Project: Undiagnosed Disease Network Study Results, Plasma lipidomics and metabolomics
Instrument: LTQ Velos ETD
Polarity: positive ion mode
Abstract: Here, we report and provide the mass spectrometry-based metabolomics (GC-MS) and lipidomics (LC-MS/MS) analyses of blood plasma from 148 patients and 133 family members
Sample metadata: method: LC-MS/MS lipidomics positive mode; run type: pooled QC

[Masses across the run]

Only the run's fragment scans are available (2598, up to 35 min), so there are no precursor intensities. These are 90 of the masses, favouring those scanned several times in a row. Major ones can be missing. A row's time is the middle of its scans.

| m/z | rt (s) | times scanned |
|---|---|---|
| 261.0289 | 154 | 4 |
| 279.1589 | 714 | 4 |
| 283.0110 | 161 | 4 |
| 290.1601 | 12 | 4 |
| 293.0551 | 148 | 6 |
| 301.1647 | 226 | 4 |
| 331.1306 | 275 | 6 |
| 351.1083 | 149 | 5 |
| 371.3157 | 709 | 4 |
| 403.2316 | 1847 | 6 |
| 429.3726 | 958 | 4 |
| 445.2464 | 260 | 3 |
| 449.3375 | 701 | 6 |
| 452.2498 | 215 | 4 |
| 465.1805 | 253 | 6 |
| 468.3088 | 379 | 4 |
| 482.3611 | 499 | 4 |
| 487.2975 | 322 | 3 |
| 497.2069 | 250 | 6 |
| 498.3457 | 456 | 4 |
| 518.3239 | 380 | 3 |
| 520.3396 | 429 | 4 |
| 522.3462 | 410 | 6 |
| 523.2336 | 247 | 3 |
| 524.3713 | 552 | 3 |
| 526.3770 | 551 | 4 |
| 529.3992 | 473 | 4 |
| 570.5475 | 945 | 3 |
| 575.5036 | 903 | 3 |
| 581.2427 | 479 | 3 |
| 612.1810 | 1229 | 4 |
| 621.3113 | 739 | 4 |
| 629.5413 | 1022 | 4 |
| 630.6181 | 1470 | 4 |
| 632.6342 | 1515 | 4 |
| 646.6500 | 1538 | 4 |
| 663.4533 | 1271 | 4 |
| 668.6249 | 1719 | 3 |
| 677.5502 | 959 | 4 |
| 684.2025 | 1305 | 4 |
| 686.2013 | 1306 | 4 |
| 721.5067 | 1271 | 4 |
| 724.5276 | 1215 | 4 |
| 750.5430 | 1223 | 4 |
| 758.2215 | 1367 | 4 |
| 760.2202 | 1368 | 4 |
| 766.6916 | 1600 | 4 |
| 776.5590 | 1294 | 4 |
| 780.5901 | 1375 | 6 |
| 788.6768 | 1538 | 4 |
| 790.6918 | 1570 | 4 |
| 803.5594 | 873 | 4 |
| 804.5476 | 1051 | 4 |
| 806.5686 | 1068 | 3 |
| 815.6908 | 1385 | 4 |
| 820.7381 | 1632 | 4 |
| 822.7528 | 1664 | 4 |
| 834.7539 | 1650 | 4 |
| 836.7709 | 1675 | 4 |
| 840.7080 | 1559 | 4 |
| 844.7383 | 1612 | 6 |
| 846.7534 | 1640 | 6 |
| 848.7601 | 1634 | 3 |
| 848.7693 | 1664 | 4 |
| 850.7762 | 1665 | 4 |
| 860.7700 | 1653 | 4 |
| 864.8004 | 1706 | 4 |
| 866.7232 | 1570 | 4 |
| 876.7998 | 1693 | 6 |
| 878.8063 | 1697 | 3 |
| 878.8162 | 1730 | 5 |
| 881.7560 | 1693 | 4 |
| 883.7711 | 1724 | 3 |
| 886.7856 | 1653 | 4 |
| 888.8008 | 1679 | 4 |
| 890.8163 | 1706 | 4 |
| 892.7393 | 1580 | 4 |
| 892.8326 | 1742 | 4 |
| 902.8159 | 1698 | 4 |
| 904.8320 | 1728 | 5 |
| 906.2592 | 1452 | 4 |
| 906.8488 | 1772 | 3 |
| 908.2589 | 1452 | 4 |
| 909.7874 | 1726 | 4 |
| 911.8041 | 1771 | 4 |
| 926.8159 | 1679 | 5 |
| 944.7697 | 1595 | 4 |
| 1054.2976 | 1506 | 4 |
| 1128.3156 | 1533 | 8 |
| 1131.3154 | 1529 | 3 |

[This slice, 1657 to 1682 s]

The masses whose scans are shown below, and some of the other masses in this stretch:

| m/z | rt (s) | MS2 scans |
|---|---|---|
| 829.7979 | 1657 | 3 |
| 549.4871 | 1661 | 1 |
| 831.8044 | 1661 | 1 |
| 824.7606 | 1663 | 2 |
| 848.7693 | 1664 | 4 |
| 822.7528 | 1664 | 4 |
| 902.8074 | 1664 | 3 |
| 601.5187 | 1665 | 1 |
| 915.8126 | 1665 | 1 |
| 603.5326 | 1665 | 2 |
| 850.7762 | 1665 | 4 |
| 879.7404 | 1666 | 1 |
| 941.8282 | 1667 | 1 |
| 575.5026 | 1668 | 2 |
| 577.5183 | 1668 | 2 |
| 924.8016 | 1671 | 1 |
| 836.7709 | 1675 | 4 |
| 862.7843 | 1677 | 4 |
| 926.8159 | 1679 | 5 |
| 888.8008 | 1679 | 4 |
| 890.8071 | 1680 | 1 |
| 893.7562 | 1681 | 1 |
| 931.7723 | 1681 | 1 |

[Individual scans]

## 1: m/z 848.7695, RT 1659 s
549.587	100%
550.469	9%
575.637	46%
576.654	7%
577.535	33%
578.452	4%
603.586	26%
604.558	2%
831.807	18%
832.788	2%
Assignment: The ion is C53H102NO6+. A better scan would help confirm this. Confidence 0.90.

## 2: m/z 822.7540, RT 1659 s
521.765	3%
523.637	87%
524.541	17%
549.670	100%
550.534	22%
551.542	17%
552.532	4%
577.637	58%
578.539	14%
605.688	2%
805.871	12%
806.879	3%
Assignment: Tentative composition C51H100NO6+. A better scan would help confirm this.

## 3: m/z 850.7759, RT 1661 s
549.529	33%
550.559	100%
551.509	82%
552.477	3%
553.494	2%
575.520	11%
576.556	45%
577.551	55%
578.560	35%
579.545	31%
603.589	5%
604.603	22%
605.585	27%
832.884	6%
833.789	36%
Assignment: Tentative composition C53H102NO6+. The selected precursor is its M+2 isotope peak.

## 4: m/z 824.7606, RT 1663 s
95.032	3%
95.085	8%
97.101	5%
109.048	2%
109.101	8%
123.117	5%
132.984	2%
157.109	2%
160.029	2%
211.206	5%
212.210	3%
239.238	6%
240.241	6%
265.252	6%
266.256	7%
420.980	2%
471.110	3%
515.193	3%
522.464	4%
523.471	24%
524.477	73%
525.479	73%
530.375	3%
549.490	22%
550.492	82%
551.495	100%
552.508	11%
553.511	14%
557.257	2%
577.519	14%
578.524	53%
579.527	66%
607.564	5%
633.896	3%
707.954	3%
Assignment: Tentative composition C51H100NO6+. The selected precursor is its M+2 isotope peak.

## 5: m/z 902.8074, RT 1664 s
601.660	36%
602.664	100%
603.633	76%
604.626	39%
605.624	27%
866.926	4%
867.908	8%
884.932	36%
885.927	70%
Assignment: The ion is C57H106NO6+. The selected precursor is its M+2 isotope peak.

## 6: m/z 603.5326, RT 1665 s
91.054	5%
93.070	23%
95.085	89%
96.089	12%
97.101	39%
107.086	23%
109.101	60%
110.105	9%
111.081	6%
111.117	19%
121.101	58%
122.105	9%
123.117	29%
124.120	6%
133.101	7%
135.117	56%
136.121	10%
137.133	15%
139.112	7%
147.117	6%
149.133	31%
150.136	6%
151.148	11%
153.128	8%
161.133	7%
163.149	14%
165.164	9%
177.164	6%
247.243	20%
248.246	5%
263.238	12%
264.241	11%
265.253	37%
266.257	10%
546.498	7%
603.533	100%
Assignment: The ion is C39H71O4+. Confidence 1.00. Class: Glycerolipids.
Assigned peaks: 91.054 C7H7+ | 93.070 C7H9+ | 95.085 C7H11+ | 97.101 C7H13+ | 107.086 C8H11+ | 109.101 C8H13+ | 111.081 C7H11O+ | 111.117 C8H15+ | 121.101 C9H13+ | 123.117 C9H15+ | 133.101 C10H13+ | 135.117 C10H15+ | 137.133 C10H17+ | 139.112 C9H15O+ | 147.117 C11H15+ | 149.133 C11H17+ | 151.148 C11H19+ | 153.128 C10H17O+ | 161.133 C12H17+ | 163.149 C12H19+ | 165.164 C12H21+ | 177.164 C13H21+ | 247.243 C18H31+ | 263.238 C18H31O+ | 265.253 C18H33O+ | 603.533 C39H71O4+ precursor

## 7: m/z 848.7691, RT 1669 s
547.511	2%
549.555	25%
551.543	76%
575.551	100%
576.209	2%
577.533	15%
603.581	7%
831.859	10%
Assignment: The ion is C53H102NO6+. A better scan would help confirm this.

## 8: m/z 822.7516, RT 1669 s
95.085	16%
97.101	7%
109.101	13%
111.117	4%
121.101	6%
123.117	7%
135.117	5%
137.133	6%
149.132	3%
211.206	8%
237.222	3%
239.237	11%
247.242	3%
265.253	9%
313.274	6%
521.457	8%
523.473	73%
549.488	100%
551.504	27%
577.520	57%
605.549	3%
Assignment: Level 3: TG 48:1 | C51H96O6 | [M+NH4]+.
Assigned peaks: 95.085 C7H11+ | 97.101 C7H13+ | 109.101 C8H13+ | 111.117 C8H15+ | 121.101 C9H13+ | 123.117 C9H15+ | 135.117 C10H15+ | 137.133 C10H17+ | 211.206 C14H27O+ | 239.237 C16H31O+ | 265.253 C18H33O+ | 313.274 C19H37O3+ | 521.457 C33H61O4+ | 523.473 C33H63O4+ | 549.488 C35H65O4+ | 551.504 C35H67O4+ | 577.520 C37H69O4+

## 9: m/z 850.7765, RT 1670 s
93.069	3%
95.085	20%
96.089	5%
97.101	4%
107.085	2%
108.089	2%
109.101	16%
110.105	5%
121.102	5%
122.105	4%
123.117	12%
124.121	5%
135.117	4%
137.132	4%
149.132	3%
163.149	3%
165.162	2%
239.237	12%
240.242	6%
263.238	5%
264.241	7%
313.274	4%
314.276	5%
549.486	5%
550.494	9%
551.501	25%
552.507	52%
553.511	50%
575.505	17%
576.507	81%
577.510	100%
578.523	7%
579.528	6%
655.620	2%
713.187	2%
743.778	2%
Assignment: The ion is C53H102NO6+. The selected precursor is its M+2 isotope peak.

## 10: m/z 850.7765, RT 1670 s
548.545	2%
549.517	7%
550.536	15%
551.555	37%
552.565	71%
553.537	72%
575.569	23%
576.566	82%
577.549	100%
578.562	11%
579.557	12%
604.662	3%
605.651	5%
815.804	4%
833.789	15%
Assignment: The ion is C53H102NO6+. The selected precursor is its M+2 isotope peak.

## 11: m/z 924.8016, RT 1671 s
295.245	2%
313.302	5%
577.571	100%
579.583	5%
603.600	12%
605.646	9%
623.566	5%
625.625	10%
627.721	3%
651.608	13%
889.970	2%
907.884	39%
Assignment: Likely formula C59H102O6 ([M+NH4]+, ion C59H106NO6+). Confidence 0.91. Class: Glycerolipids.
Assigned peaks: 577.571 C42H73+ | 651.608 C45H79O2+

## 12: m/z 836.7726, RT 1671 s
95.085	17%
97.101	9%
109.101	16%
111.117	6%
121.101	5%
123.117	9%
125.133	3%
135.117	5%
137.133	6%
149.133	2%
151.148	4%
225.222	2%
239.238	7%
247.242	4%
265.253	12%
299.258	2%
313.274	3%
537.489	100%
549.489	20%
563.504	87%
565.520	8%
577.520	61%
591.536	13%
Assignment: Level 3: TG 49:1 | C52H98O6 | [M+NH4]+.
Assigned peaks: 95.085 C7H11+ | 97.101 C7H13+ | 109.101 C8H13+ | 111.117 C8H15+ | 121.101 C9H13+ | 123.117 C9H15+ | 135.117 C10H15+ | 137.133 C10H17+ | 239.238 C16H31O+ | 265.253 C18H33O+ | 537.489 C34H65O4+ | 549.489 C35H65O4+ | 563.504 C36H67O4+ | 565.520 C36H69O4+ | 577.520 C37H69O4+ | 591.536 C38H71O4+

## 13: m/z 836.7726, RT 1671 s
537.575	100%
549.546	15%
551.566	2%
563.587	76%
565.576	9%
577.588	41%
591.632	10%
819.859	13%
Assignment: Tentative composition C52H102NO6+. A better scan would help confirm this.

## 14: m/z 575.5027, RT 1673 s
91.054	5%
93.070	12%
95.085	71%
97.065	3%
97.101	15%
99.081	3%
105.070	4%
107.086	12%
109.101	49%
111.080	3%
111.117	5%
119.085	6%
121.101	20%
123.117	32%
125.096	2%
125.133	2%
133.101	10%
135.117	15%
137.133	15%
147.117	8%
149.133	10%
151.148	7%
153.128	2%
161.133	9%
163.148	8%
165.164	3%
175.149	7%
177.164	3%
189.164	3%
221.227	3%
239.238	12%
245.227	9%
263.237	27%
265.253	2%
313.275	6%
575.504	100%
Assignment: The ion is C37H67O4+. Confidence 0.99. Class: Glycerolipids.
Assigned peaks: 91.054 C7H7+ | 93.070 C7H9+ | 95.085 C7H11+ | 97.065 C6H9O+ | 97.101 C7H13+ | 105.070 C8H9+ | 107.086 C8H11+ | 109.101 C8H13+ | 111.080 C7H11O+ | 111.117 C8H15+ | 119.085 C9H11+ | 121.101 C9H13+ | 123.117 C9H15+ | 133.101 C10H13+ | 135.117 C10H15+ | 137.133 C10H17+ | 147.117 C11H15+ | 149.133 C11H17+ | 151.148 C11H19+ | 161.133 C12H17+ | 163.148 C12H19+ | 175.149 C13H19+ | 239.238 C16H31O+ | 245.227 C18H29+ | 263.237 C18H31O+ | 313.275 C19H37O3+ | 575.504 C37H67O4+ precursor

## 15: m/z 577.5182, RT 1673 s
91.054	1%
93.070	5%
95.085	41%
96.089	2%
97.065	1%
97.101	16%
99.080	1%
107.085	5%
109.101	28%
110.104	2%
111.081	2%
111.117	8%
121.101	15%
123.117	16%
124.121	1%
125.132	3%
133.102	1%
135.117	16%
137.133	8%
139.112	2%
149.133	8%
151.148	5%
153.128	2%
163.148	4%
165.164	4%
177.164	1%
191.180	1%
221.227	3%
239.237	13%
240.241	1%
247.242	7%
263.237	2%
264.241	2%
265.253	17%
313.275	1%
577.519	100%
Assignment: The ion is C37H69O4+. Confidence 1.00. Class: Glycerolipids.
Assigned peaks: 93.070 C7H9+ | 95.085 C7H11+ | 97.101 C7H13+ | 107.085 C8H11+ | 109.101 C8H13+ | 111.081 C7H11O+ | 111.117 C8H15+ | 121.101 C9H13+ | 123.117 C9H15+ | 125.132 C9H17+ | 135.117 C10H15+ | 137.133 C10H17+ | 139.112 C9H15O+ | 149.133 C11H17+ | 151.148 C11H19+ | 153.128 C10H17O+ | 163.148 C12H19+ | 165.164 C12H21+ | 221.227 C16H29+ | 239.237 C16H31O+ | 247.242 C18H31+ | 263.237 C18H31O+ | 265.253 C18H33O+ | 577.519 C37H69O4+ precursor

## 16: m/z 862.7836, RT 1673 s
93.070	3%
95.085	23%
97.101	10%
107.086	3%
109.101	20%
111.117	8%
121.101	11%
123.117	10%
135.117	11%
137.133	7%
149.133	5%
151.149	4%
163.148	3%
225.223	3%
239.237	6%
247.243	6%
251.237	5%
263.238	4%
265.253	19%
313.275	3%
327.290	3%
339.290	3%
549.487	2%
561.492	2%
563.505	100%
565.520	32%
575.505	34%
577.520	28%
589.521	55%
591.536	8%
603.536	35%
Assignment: Level 3: TG 51:2 | C54H100O6 | [M+NH4]+. Only the total of carbons and double bonds is known.
Assigned peaks: 95.085 C7H11+ | 97.101 C7H13+ | 109.101 C8H13+ | 111.117 C8H15+ | 121.101 C9H13+ | 123.117 C9H15+ | 135.117 C10H15+ | 137.133 C10H17+ | 149.133 C11H17+ | 239.237 C16H31O+ | 247.243 C18H31+ | 251.237 C17H31O+ | 263.238 C18H31O+ | 265.253 C18H33O+ | 563.505 C36H67O4+ | 565.520 C36H69O4+ | 575.505 C37H67O4+ | 577.520 C37H69O4+ | 589.521 C38H69O4+ | 591.536 C38H71O4+ | 603.536 C39H71O4+

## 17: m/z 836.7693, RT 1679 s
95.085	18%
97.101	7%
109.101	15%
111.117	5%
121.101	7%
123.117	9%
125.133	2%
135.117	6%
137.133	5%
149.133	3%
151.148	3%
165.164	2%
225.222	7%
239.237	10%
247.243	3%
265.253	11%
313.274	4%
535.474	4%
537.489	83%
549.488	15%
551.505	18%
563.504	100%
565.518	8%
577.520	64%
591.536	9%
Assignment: triacylglycerol; TG 49:1; C52H98O6; [M+NH4]+.
Assigned peaks: 95.085 C7H11+ | 97.101 C7H13+ | 109.101 C8H13+ | 111.117 C8H15+ | 121.101 C9H13+ | 123.117 C9H15+ | 135.117 C10H15+ | 137.133 C10H17+ | 225.222 C15H29O+ | 239.237 C16H31O+ | 265.253 C18H33O+ | 313.274 C19H37O3+ | 537.489 C34H65O4+ | 549.488 C35H65O4+ | 551.505 C35H67O4+ | 563.504 C36H67O4+ | 565.518 C36H69O4+ | 577.520 C37H69O4+ | 591.536 C38H71O4+

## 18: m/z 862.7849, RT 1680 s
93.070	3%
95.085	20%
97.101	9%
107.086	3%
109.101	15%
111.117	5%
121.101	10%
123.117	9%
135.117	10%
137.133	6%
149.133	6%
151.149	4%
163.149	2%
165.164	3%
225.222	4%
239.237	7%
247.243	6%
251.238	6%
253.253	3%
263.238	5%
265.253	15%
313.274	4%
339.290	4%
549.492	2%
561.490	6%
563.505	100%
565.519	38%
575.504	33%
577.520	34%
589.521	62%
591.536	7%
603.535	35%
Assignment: Level 3: TG 51:2 | C54H100O6 | [M+NH4]+. Sum composition; the individual chains are not resolved.
Assigned peaks: 95.085 C7H11+ | 97.101 C7H13+ | 109.101 C8H13+ | 111.117 C8H15+ | 121.101 C9H13+ | 123.117 C9H15+ | 135.117 C10H15+ | 137.133 C10H17+ | 149.133 C11H17+ | 239.237 C16H31O+ | 247.243 C18H31+ | 251.238 C17H31O+ | 263.238 C18H31O+ | 265.253 C18H33O+ | 313.274 C19H37O3+ | 339.290 C21H39O3+ | 561.490 C36H65O4+ | 563.505 C36H67O4+ | 565.519 C36H69O4+ | 575.504 C37H67O4+ | 577.520 C37H69O4+ | 589.521 C38H69O4+ | 591.536 C38H71O4+ | 603.535 C39H71O4+

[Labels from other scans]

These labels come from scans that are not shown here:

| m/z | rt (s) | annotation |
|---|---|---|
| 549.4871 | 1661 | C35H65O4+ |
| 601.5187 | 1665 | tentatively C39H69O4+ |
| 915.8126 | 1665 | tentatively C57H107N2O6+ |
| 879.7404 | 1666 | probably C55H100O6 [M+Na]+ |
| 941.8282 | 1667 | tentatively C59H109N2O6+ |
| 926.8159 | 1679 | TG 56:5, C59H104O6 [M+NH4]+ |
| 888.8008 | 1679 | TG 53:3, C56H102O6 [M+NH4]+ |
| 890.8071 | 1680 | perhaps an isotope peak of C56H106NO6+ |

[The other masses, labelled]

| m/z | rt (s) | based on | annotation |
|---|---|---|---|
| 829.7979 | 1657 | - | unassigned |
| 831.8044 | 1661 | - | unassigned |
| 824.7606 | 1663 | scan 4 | perhaps an isotope peak of C51H100NO6+ |
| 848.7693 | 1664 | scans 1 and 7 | probably C53H102NO6+ |
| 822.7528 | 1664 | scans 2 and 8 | TG 48:1, C51H96O6 [M+NH4]+ |
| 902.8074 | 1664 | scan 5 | perhaps an isotope peak of C57H106NO6+ |
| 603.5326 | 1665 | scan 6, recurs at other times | C39H71O4+ (perhaps background, or a peak's tail) |
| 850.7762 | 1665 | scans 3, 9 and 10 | perhaps an isotope peak of C53H102NO6+ |
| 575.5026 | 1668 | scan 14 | C37H67O4+ |
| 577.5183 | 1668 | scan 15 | C37H69O4+ |
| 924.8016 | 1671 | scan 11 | probably C59H102O6 [M+NH4]+ |
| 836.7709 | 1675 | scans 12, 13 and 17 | TG 49:1, C52H98O6 [M+NH4]+ |
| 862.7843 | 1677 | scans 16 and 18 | TG 51:2, C54H100O6 [M+NH4]+ |
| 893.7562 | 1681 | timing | probably [M+Na]+ of the molecule that gives 888.8008 (TG 53:3) |
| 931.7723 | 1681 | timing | probably [M+Na]+ of the molecule that gives 926.8159 (TG 56:5) |

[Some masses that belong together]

- At 1679 s, 2 masses probably come from one molecule, TG 56:5 (C59H104O6): 926.8159 [M+NH4]+ and 931.7723 [M+Na]+.
- At 1679 s, 2 masses probably come from one molecule, TG 53:3 (C56H102O6): 888.8008 [M+NH4]+ and 893.7562 [M+Na]+.